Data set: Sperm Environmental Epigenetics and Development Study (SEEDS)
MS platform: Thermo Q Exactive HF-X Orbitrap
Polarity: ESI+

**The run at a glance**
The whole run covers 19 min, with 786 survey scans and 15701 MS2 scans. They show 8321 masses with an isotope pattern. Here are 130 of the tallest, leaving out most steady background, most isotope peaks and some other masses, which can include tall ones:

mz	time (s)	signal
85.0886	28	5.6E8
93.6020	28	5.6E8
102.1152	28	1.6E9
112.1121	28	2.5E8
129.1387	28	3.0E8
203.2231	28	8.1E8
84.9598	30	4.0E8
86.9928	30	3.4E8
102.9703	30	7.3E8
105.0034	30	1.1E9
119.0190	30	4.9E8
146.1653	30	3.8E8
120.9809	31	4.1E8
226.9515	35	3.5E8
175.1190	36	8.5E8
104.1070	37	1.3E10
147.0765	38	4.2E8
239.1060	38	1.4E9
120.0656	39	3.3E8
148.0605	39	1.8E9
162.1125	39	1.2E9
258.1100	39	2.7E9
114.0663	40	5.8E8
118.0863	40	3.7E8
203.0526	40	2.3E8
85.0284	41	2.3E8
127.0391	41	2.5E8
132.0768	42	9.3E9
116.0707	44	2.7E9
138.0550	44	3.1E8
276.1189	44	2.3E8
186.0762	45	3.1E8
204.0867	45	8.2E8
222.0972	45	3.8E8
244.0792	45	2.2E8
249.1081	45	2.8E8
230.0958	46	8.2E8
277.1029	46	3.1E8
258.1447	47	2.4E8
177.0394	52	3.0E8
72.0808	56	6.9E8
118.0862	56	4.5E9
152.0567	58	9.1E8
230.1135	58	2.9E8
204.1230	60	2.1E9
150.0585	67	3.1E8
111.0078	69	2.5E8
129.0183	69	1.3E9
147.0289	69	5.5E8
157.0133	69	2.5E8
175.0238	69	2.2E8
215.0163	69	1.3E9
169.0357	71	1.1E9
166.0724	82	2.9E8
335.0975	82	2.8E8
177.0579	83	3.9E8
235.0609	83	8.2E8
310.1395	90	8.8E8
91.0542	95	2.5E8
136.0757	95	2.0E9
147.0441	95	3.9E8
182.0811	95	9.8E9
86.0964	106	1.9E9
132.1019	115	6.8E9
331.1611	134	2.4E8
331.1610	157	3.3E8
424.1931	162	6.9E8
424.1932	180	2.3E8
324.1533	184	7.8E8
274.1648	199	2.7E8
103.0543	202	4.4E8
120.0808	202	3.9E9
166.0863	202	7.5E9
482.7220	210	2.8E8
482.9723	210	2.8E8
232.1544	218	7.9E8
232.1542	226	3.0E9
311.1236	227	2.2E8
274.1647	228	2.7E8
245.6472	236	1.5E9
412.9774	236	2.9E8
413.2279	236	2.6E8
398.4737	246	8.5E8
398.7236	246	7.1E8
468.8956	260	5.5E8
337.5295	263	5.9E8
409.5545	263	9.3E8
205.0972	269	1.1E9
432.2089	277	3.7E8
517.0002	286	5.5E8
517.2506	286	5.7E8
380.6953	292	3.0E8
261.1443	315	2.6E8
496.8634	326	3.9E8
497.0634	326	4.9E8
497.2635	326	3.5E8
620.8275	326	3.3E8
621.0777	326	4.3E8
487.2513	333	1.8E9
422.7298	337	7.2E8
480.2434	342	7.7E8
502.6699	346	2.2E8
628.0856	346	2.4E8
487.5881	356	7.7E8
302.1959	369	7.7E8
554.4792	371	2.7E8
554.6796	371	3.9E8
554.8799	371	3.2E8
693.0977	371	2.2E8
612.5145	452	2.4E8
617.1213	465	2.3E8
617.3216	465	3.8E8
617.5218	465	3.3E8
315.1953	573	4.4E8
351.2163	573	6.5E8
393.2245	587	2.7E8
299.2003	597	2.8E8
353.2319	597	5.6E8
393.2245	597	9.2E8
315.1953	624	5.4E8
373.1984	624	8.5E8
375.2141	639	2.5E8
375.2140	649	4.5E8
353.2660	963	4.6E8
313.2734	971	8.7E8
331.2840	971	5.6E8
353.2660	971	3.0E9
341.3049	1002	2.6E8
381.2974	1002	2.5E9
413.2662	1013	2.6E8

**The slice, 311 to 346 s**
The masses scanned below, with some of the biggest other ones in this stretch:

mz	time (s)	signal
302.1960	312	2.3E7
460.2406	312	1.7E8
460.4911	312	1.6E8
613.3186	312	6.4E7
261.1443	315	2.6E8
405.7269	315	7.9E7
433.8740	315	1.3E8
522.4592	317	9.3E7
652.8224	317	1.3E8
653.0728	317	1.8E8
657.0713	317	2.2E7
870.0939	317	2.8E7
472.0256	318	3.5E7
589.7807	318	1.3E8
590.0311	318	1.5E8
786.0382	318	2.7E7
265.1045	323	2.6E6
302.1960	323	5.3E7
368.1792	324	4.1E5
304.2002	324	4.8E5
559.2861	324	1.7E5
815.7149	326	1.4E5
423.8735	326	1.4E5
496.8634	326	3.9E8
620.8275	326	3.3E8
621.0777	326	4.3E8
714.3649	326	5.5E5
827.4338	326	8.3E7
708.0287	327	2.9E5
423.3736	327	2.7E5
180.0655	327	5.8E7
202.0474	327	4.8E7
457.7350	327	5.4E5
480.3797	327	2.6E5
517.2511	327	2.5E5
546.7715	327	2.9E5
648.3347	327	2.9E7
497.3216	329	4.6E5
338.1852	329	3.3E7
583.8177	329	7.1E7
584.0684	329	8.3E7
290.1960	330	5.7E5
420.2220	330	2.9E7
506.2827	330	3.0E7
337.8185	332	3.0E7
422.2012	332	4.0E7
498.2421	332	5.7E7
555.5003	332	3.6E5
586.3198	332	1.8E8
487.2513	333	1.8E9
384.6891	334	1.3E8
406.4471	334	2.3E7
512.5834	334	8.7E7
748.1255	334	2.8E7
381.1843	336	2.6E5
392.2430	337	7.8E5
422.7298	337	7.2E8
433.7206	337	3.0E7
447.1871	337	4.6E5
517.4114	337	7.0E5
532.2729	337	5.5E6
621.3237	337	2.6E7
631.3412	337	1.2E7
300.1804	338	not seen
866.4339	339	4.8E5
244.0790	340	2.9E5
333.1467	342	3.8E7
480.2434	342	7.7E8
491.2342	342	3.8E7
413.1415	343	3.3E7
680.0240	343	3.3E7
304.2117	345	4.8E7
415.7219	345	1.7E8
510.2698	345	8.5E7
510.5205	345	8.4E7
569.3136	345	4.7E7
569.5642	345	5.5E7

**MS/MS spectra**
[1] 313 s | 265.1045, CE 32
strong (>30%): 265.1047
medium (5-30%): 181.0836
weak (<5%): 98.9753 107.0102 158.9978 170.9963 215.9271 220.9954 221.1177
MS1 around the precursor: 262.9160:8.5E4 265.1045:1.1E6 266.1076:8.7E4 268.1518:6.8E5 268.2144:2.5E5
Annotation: Ion formula probably C12H18NaO5+. Possibly formed in the source. Confidence 0.74.
Peak formulas, by exact mass: m/z 107.0102 C4H4NaO2+ (C8H14O3 lost) | m/z 181.0836 C8H14NaO3+ (C4H4O2 lost) | m/z 265.1047 C12H18NaO5+ precursor

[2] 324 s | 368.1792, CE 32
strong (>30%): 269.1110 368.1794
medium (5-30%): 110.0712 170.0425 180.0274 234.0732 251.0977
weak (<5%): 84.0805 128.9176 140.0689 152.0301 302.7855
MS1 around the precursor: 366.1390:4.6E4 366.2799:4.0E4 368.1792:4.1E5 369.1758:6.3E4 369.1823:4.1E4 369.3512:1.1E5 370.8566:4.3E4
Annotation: Ion formula probably C15H27N3NaO6+. Confidence 0.84.
Structure candidates for C15H27N3O6 [M+Na]+, most likely first: Asp-Ile-Val, CCC(C)C(NC(=O)C(N)CC(=O)O)C(=O)NC(C(=O)O)C(C)C 0.20 | Asp-Leu-Val, CC(C)CC(NC(=O)C(N)CC(=O)O)C(=O)NC(C(=O)O)C(C)C 0.14 | Val-Glu-Val, CC(C)C(N)C(=O)NC(CCC(=O)O)C(=O)NC(C(=O)O)C(C)C 0.10 | none of these 0.56
Peak formulas, by exact mass: m/z 84.0805 C5H10N+ | m/z 110.0712 C5H8N3+ | m/z 170.0425 C5H9NNaO4+ (C10H18N2O2 lost) | m/z 180.0274 C6H7NNaO4+ (C9H20N2O2 lost) | m/z 269.1110 C10H18N2NaO5+ (C5H9NO lost) | m/z 368.1794 C15H27N3NaO6+ precursor

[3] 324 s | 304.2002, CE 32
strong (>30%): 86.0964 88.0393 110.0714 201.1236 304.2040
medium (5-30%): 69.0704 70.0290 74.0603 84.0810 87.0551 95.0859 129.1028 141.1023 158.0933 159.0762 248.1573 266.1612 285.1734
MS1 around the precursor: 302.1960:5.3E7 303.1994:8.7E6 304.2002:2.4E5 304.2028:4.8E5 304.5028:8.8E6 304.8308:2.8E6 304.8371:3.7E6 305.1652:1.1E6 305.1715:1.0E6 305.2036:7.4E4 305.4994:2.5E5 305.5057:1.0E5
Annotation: Small ions: 141.1023 C7H13N2O+, 129.1028 C6H13N2O+, 110.0714 C5H8N3+, 95.0859 C7H11+, 88.0393 C3H6NO2+, 87.0551 C3H7N2O+, 86.0964 C5H12N+, 84.0810 C5H10N+, 74.0603 C3H8NO+, 70.0290 C3H4NO+, 69.0704 C5H9+. Possible markers: 110.0714 (histidine immonium), 86.0964 (leucine or isoleucine immonium), 84.0810 (lysine or pipecolate immonium). Formula: undetermined. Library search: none. The spectrum may be mixed.

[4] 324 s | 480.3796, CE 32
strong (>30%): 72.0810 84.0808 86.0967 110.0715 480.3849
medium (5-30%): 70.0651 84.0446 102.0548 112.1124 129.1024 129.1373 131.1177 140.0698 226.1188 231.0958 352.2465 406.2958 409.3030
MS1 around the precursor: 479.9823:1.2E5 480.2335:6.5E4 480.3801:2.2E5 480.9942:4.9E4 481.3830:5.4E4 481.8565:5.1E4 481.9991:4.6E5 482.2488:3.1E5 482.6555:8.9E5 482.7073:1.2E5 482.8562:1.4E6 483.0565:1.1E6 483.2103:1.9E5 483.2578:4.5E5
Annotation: Formula candidates: C27H50N3O4+, score 0.55. The first would be C27H49N3O4 as [M+H]+. Assuming C27H50N3O4+: fragment formulas: 406.2958 C24H40NO4+, 226.1188 C10H16N3O3+, 140.0698 C7H10NO2+, 131.1177 C6H15N2O+, 129.1024 C6H13N2O+, 112.1124 C7H14N+, 110.0715 C5H8N3+, 102.0548 C4H8NO2+, 86.0967 C5H12N+, 84.0808 C5H10N+, 84.0446 C4H6NO+, 72.0810 C4H10N+, 70.0651 C4H8N+. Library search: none. The spectrum may be mixed.

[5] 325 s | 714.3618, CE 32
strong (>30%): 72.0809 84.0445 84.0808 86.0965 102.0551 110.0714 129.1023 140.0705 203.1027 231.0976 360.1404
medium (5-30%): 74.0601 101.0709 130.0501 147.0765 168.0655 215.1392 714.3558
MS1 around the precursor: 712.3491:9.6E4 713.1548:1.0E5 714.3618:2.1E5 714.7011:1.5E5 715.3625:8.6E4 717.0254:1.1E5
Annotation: Small ions: 168.0655 C8H10NO3+, 147.0765 C5H11N2O3+, 140.0705 C7H10NO2+, 130.0501 C5H8NO3+, 129.1023 C6H13N2O+, 110.0714 C5H8N3+, 102.0551 C4H8NO2+, 101.0709 C4H9N2O+, 86.0965 C5H12N+, 84.0808 C5H10N+, 84.0445 C4H6NO+, 74.0601 C3H8NO+, 72.0809 C4H10N+. Possible markers: 110.0714 (histidine immonium), 86.0965 (leucine or isoleucine immonium), 84.0808 (lysine or pipecolate immonium). Formula: undetermined. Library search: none.

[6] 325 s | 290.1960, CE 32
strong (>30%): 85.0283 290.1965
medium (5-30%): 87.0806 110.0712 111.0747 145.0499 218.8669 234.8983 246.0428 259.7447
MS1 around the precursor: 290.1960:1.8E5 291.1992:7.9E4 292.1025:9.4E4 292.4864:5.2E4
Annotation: Small ions: 145.0499 C6H9O4+, 110.0712 C5H8N3+, 87.0806 C5H11O+, 85.0283 C4H5O2+. Possible markers: 110.0712 (histidine immonium). Formula: undetermined. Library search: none.

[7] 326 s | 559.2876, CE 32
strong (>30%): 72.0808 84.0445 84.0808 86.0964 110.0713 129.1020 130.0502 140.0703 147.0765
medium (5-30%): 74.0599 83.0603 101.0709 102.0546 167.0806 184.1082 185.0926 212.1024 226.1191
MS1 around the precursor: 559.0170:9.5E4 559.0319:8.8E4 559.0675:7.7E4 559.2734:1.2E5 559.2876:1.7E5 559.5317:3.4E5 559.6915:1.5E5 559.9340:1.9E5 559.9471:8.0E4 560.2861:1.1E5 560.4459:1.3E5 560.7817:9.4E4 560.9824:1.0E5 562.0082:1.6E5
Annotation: Small ions: 147.0765 C5H11N2O3+, 140.0703 C7H10NO2+, 130.0502 C5H8NO3+, 129.1020 C6H13N2O+, 110.0713 C5H8N3+, 102.0546 C4H8NO2+, 101.0709 C4H9N2O+, 86.0964 C5H12N+, 84.0808 C5H10N+, 84.0445 C4H6NO+, 83.0603 C4H7N2+, 74.0599 C3H8NO+, 72.0808 C4H10N+. Possible markers: 110.0713 (histidine immonium), 86.0964 (leucine or isoleucine immonium), 84.0808 (lysine or pipecolate immonium). Formula candidates: C27H39N6O7+, score 0.17. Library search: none. The spectrum may be mixed.

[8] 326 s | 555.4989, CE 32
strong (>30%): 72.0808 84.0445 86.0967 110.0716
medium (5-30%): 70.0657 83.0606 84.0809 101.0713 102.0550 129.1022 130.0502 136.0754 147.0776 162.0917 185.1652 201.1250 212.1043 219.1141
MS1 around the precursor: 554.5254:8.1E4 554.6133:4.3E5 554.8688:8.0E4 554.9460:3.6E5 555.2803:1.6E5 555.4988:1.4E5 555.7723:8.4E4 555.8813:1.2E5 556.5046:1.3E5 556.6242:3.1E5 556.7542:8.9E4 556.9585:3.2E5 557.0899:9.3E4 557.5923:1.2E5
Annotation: Small ions: 130.0502 C5H8NO3+, 129.1022 C6H13N2O+, 110.0716 C5H8N3+, 102.0550 C4H8NO2+, 101.0713 C4H9N2O+, 86.0967 C5H12N+, 84.0809 C5H10N+, 84.0445 C4H6NO+, 83.0606 C4H7N2+, 72.0808 C4H10N+, 70.0657 C4H8N+. Possible markers: 110.0716 (histidine immonium), 86.0967 (leucine or isoleucine immonium), 84.0809 (lysine or pipecolate immonium). Formula: undetermined. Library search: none. The spectrum may be mixed.

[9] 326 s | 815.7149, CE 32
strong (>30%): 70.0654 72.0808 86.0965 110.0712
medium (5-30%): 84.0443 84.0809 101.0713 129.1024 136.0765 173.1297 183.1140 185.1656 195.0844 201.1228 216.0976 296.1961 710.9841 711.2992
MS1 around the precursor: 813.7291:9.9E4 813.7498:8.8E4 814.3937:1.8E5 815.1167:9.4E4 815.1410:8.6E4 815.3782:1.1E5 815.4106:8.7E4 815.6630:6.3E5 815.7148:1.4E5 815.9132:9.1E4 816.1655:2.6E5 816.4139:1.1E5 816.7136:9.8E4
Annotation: Small ions: 129.1024 C6H13N2O+, 110.0712 C5H8N3+, 101.0713 C4H9N2O+, 86.0965 C5H12N+, 84.0809 C5H10N+, 84.0443 C4H6NO+, 72.0808 C4H10N+, 70.0654 C4H8N+. Possible markers: 110.0712 (histidine immonium), 86.0965 (leucine or isoleucine immonium), 84.0809 (lysine or pipecolate immonium). Formula: undetermined. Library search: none. The spectrum may be mixed.

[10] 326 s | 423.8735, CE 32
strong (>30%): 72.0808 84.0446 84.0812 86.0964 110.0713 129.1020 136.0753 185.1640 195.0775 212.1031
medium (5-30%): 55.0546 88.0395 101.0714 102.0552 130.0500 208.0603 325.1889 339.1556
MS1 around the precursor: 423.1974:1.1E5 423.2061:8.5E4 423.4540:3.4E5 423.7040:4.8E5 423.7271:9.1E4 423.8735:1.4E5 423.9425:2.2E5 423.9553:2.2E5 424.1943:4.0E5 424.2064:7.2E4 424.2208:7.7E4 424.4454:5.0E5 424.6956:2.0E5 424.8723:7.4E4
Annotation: Small ions: 130.0500 C5H8NO3+, 129.1020 C6H13N2O+, 110.0713 C5H8N3+, 102.0552 C4H8NO2+, 101.0714 C4H9N2O+, 88.0395 C3H6NO2+, 86.0964 C5H12N+, 84.0812 C5H10N+, 84.0446 C4H6NO+, 72.0808 C4H10N+, 55.0546 C4H7+. Possible markers: 110.0713 (histidine immonium), 86.0964 (leucine or isoleucine immonium), 84.0812 (lysine or pipecolate immonium). Formula: undetermined. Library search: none. The spectrum may be mixed.

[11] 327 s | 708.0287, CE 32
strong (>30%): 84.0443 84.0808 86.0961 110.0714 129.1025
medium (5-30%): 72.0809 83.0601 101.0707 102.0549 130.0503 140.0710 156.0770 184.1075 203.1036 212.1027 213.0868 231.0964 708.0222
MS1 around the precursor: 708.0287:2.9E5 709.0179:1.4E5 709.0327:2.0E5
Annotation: Small ions: 156.0770 C6H10N3O2+, 140.0710 C7H10NO2+, 130.0503 C5H8NO3+, 129.1025 C6H13N2O+, 110.0714 C5H8N3+, 102.0549 C4H8NO2+, 101.0707 C4H9N2O+, 86.0961 C5H12N+, 84.0808 C5H10N+, 84.0443 C4H6NO+, 83.0601 C4H7N2+, 72.0809 C4H10N+. Possible markers: 110.0714 (histidine immonium), 86.0961 (leucine or isoleucine immonium), 84.0808 (lysine or pipecolate immonium). Formula: undetermined. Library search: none.

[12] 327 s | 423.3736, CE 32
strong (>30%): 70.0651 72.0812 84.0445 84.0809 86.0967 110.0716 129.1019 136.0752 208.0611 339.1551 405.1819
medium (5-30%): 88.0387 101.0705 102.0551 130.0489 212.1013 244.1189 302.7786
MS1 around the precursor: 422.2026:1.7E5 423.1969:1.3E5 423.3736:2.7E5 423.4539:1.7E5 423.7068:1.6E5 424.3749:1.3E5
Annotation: Small ions: 110.0716 C5H8N3+, 102.0551 C4H8NO2+, 101.0705 C4H9N2O+, 86.0967 C5H12N+, 84.0809 C5H10N+, 84.0445 C4H6NO+, 72.0812 C4H10N+, 70.0651 C4H8N+. Possible markers: 110.0716 (histidine immonium), 86.0967 (leucine or isoleucine immonium), 84.0809 (lysine or pipecolate immonium). Formula: undetermined. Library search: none. The spectrum may be mixed.

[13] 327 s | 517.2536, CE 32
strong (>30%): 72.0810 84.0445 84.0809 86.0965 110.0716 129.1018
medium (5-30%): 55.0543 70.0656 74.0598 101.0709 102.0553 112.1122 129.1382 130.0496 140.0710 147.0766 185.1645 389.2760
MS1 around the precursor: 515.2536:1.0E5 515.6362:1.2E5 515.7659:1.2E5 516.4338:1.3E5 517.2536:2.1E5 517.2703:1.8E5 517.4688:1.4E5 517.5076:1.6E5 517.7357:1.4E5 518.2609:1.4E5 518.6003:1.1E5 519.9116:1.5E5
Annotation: Small ions: 147.0766 C5H11N2O3+, 140.0710 C7H10NO2+, 130.0496 C5H8NO3+, 129.1382 C7H17N2+, 112.1122 C7H14N+, 110.0716 C5H8N3+, 102.0553 C4H8NO2+, 101.0709 C4H9N2O+, 86.0965 C5H12N+, 84.0809 C5H10N+, 84.0445 C4H6NO+, 74.0598 C3H8NO+, 72.0810 C4H10N+, 70.0656 C4H8N+, 55.0543 C4H7+. Possible markers: 110.0716 (histidine immonium), 86.0965 (leucine or isoleucine immonium), 84.0809 (lysine or pipecolate immonium). Formula: undetermined. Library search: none. The spectrum may be mixed.

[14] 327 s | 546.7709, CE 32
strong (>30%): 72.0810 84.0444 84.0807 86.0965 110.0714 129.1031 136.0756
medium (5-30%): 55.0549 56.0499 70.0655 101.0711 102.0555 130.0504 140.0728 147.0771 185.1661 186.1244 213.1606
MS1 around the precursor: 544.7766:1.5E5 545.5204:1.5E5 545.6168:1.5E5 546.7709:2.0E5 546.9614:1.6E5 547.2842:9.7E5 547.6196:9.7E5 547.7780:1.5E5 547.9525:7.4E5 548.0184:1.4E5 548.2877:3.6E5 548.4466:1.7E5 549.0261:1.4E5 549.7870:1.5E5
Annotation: Small ions: 147.0771 C5H11N2O3+, 136.0756 C8H10NO+, 130.0504 C5H8NO3+, 110.0714 C5H8N3+, 102.0555 C4H8NO2+, 101.0711 C4H9N2O+, 86.0965 C5H12N+, 84.0807 C5H10N+, 84.0444 C4H6NO+, 72.0810 C4H10N+, 70.0655 C4H8N+, 56.0499 C3H6N+, 55.0549 C4H7+. Possible markers: 136.0756 (tyrosine immonium), 110.0714 (histidine immonium), 86.0965 (leucine or isoleucine immonium). Formula: undetermined. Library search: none. The spectrum may be mixed.

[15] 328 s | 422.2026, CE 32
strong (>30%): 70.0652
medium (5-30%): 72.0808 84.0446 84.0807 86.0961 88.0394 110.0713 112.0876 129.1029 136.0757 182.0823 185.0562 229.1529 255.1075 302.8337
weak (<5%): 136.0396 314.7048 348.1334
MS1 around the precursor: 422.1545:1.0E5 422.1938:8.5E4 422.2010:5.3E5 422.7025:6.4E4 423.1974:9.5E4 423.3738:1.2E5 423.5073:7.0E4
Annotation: Likely multiply charged ion. Another ion of the same compound would help confirm this. Confidence 0.90.

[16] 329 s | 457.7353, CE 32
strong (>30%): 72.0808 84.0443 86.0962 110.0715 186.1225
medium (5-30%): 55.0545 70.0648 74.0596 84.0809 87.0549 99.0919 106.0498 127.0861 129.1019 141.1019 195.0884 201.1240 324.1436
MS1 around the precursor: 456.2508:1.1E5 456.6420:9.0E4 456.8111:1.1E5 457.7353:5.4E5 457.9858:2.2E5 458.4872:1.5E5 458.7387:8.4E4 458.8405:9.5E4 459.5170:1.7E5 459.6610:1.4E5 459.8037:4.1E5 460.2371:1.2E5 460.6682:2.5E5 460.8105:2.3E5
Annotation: Small ions: 110.0715 C5H8N3+, 106.0498 C3H8NO3+, 99.0919 C5H11N2+, 87.0549 C3H7N2O+, 86.0962 C5H12N+, 84.0809 C5H10N+, 84.0443 C4H6NO+, 74.0596 C3H8NO+, 72.0808 C4H10N+, 70.0648 C4H8N+, 55.0545 C4H7+. Possible markers: 110.0715 (histidine immonium), 86.0962 (leucine or isoleucine immonium), 84.0809 (lysine or pipecolate immonium). Formula: undetermined. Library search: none.

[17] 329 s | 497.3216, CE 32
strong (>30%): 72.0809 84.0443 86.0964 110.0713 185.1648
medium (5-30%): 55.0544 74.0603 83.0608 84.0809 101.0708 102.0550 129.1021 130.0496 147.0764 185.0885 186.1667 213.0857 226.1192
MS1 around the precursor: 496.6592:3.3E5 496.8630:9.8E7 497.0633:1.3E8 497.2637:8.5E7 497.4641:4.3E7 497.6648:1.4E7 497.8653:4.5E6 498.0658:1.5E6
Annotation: Small ions: 147.0764 C5H11N2O3+, 130.0496 C5H8NO3+, 129.1021 C6H13N2O+, 110.0713 C5H8N3+, 102.0550 C4H8NO2+, 101.0708 C4H9N2O+, 86.0964 C5H12N+, 84.0809 C5H10N+, 84.0443 C4H6NO+, 83.0608 C4H7N2+, 74.0603 C3H8NO+, 72.0809 C4H10N+, 55.0544 C4H7+. Possible markers: 110.0713 (histidine immonium), 86.0964 (leucine or isoleucine immonium), 84.0809 (lysine or pipecolate immonium). Formula: undetermined. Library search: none. The spectrum may be mixed.

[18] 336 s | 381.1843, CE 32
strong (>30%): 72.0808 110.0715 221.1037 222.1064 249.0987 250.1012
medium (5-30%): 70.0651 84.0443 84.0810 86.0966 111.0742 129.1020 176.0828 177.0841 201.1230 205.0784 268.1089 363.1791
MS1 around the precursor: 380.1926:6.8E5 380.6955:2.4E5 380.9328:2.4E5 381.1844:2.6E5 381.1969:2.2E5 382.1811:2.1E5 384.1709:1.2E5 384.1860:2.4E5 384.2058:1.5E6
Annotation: Small ions: 129.1020 C6H13N2O+, 110.0715 C5H8N3+, 86.0966 C5H12N+, 84.0810 C5H10N+, 84.0443 C4H6NO+, 72.0808 C4H10N+, 70.0651 C4H8N+. Possible markers: 110.0715 (histidine immonium), 86.0966 (leucine or isoleucine immonium), 84.0810 (lysine or pipecolate immonium). Formula: undetermined. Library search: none. The spectrum may be mixed.

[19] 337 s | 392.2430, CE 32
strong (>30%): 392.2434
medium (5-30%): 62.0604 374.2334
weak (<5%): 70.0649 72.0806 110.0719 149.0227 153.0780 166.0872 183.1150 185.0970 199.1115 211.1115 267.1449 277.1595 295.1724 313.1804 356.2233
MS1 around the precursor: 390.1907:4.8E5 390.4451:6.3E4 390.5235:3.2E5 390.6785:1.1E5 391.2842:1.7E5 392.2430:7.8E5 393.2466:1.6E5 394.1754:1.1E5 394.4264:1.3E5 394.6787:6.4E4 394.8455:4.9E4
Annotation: Ion formula probably C22H34NO5+. Confidence 0.90.
Peak formulas, by exact mass: m/z 62.0604 C2H8NO+ | m/z 70.0649 C4H8N+ | m/z 72.0806 C4H10N+ | m/z 149.0227 C8H5O3+ | m/z 153.0780 C8H11NO2+• | m/z 166.0872 C9H12NO2+ | m/z 185.0970 C13H13O+ | m/z 199.1115 C14H15O+ (C8H19NO4 lost) | m/z 211.1115 C15H15O+ | m/z 277.1595 C20H21O+ | m/z 313.1804 C20H25O3+ | m/z 356.2233 C22H30NO3+ (2 H2O lost) | m/z 374.2334 C22H32NO4+ (H2O lost) | m/z 392.2434 C22H34NO5+ precursor

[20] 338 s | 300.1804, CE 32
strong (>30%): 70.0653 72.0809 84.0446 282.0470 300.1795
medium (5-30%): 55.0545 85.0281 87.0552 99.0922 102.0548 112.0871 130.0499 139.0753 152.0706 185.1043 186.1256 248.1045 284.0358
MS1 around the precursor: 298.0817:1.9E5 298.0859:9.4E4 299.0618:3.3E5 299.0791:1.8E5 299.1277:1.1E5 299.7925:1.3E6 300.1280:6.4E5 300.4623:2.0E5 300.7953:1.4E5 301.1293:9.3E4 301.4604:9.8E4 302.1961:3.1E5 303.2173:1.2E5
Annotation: Ion formula C15H26NO5+; adduct and structure open. Confidence 0.92. Likely class: Fatty Acyls. This scan alone may not settle the call.
Peak formulas, by exact mass: m/z 55.0545 C4H7+ | m/z 70.0653 C4H8N+ | m/z 72.0809 C4H10N+ | m/z 84.0446 C4H6NO+ | m/z 85.0281 C4H5O2+ | m/z 102.0548 C4H8NO2+ (C11H18O3 lost) | m/z 130.0499 C5H8NO3+ (C10H18O2 lost) | m/z 139.0753 C8H11O2+ (C7H15NO3 lost) | m/z 152.0706 C8H10NO2+ (C7H16O3 lost) | m/z 300.1795 C15H26NO5+ precursor

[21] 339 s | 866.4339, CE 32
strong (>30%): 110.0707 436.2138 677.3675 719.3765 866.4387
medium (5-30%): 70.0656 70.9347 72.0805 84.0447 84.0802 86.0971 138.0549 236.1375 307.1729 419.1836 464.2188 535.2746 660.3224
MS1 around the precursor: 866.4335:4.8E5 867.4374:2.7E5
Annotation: C35H61N11NaO13+; most likely C35H61N11O13 as [M+Na]+. No structure assigned. Another ion of the same compound would help confirm this. Confidence 0.86.
Peak formulas, by exact mass: m/z 70.0656 C4H8N+ | m/z 72.0805 C4H10N+ | m/z 84.0447 C4H6NO+ | m/z 84.0802 C5H10N+ | m/z 86.0971 C5H12N+ | m/z 110.0707 C5H8N3+ | m/z 138.0549 C7H8NO2+ | m/z 719.3765 C27H54N9NaO12+• | m/z 866.4387 C35H61N11NaO13+ precursor

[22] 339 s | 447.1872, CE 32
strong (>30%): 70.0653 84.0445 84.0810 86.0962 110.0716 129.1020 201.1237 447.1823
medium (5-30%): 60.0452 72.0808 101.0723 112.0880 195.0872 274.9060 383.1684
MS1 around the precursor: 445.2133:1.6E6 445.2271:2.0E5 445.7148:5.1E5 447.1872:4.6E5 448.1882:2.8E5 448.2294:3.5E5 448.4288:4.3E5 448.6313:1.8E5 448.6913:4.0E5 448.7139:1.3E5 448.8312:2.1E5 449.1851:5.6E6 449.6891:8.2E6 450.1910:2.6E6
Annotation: Small ions: 129.1020 C6H13N2O+, 110.0716 C5H8N3+, 86.0962 C5H12N+, 84.0810 C5H10N+, 84.0445 C4H6NO+, 72.0808 C4H10N+, 70.0653 C4H8N+. Possible markers: 110.0716 (histidine immonium), 86.0962 (leucine or isoleucine immonium), 84.0810 (lysine or pipecolate immonium). Formula: undetermined. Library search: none.

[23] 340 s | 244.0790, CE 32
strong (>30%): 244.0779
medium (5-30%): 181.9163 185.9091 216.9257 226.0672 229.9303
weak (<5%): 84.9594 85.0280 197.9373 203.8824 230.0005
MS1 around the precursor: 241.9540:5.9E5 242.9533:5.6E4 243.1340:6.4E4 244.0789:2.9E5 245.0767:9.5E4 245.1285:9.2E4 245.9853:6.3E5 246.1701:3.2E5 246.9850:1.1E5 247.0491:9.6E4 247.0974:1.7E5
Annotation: Ion formula C8H15NNaO6+; adduct and structure open. This scan alone may not settle the call.

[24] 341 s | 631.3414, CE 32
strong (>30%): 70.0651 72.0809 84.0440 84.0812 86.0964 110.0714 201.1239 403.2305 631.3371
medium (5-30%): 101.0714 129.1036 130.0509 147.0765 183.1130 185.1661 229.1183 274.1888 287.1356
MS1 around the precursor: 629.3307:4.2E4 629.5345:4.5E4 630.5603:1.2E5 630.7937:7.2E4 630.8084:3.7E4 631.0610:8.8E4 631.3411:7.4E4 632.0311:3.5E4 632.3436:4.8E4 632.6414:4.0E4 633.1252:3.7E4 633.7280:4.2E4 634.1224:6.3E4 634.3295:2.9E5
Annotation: Small ions: 147.0765 C5H11N2O3+, 110.0714 C5H8N3+, 101.0714 C4H9N2O+, 86.0964 C5H12N+, 84.0812 C5H10N+, 84.0440 C4H6NO+, 72.0809 C4H10N+, 70.0651 C4H8N+. Possible markers: 110.0714 (histidine immonium), 86.0964 (leucine or isoleucine immonium), 84.0812 (lysine or pipecolate immonium). Formula: undetermined. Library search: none. The spectrum may be mixed.

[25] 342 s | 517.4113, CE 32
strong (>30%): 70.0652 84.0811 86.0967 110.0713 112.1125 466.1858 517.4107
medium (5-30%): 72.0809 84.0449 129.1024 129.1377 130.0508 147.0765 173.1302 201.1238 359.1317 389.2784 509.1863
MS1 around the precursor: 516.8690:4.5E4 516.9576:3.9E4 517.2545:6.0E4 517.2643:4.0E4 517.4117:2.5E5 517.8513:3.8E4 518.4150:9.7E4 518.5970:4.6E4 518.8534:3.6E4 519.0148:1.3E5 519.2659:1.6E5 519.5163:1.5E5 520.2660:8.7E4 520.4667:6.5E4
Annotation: Small ions: 147.0765 C5H11N2O3+, 129.1024 C6H13N2O+, 112.1125 C7H14N+, 110.0713 C5H8N3+, 86.0967 C5H12N+, 84.0811 C5H10N+, 84.0449 C4H6NO+, 72.0809 C4H10N+, 70.0652 C4H8N+. Possible markers: 110.0713 (histidine immonium), 86.0967 (leucine or isoleucine immonium), 84.0811 (lysine or pipecolate immonium). Formula: undetermined. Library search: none.

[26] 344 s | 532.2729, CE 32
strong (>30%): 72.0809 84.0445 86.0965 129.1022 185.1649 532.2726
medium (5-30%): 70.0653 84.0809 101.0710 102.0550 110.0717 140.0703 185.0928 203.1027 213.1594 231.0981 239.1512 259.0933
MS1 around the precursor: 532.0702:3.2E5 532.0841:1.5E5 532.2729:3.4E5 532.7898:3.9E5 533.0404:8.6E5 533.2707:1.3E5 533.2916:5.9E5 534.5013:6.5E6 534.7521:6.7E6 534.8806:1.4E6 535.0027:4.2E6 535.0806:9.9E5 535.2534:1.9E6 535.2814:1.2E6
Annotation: C21H38N7O9+; most likely C21H37N7O9 as [M+H]+. No structure assigned. This scan alone may not settle the call. Confidence 0.93. The spectrum may be mixed.
Structure candidates for C21H37N7O9 [M+H]+, most likely first: CC(C)C(N)C(=O)NC(CCCNC(=N)N)C(=O)NC(CCC(=O)O)C(=O)NC(CCC(=O)O)C(=O)O (in silico) 0.12 | none of these 0.88
Peak formulas, by exact mass: m/z 70.0653 C4H8N+ | m/z 72.0809 C4H10N+ | m/z 84.0445 C4H6NO+ | m/z 84.0809 C5H10N+ | m/z 86.0965 C5H12N+ | m/z 101.0710 C4H9N2O+ | m/z 102.0550 C4H8NO2+ | m/z 110.0717 C5H8N3+ | m/z 129.1022 C6H13N2O+ | m/z 140.0703 C7H10NO2+ | m/z 185.0928 C8H13N2O3+ | m/z 185.1649 C10H21N2O+ | m/z 203.1027 C8H15N2O4+ | m/z 213.1594 C11H21N2O2+ | m/z 239.1512 C11H19N4O2+ | m/z 532.2726 C21H38N7O9+ precursor

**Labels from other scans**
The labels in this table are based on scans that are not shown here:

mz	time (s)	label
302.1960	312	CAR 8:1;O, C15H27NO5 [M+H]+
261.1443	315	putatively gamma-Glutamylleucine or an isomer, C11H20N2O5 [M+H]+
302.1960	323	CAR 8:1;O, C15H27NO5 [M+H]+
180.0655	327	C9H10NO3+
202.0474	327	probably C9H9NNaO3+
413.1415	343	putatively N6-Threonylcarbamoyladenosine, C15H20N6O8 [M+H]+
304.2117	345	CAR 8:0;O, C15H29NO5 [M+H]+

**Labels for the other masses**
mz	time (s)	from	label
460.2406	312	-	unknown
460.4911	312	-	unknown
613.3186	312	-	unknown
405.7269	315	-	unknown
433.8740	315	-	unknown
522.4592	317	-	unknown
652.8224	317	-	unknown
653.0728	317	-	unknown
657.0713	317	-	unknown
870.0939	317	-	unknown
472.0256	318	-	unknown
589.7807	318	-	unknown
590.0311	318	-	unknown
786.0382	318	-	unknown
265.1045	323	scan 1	tentatively C12H18NaO5+
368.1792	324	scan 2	tentatively C15H27N3NaO6+
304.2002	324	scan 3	unknown
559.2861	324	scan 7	unknown
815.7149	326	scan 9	unknown
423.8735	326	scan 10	unknown
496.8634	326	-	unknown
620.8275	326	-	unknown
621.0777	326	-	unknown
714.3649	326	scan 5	unknown
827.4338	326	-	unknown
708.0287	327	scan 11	unknown
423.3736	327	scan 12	unknown
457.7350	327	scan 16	unknown
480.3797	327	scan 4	unknown
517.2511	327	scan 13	unknown
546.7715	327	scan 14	unknown
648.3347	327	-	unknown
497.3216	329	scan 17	unknown
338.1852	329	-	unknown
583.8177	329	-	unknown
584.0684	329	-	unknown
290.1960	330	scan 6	unknown
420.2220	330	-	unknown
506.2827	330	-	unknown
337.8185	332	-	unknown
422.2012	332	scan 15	probably a multiply charged ion
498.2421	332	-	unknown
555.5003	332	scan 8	unknown
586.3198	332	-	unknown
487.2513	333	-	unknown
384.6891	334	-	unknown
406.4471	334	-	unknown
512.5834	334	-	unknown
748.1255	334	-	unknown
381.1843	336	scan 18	unknown
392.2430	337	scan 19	tentatively C22H34NO5+
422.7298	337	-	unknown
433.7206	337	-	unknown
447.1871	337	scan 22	unknown
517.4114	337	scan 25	unknown
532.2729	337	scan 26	probably C21H37N7O9 [M+H]+ (the spectrum may be mixed)
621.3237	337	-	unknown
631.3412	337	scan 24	unknown
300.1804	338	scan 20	probably C15H26NO5+ (not in the survey scan, so doubtful)
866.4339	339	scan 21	probably C35H61N11O13 [M+Na]+
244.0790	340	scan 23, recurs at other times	probably C8H15NNaO6+ (perhaps background, or a peak's tail)
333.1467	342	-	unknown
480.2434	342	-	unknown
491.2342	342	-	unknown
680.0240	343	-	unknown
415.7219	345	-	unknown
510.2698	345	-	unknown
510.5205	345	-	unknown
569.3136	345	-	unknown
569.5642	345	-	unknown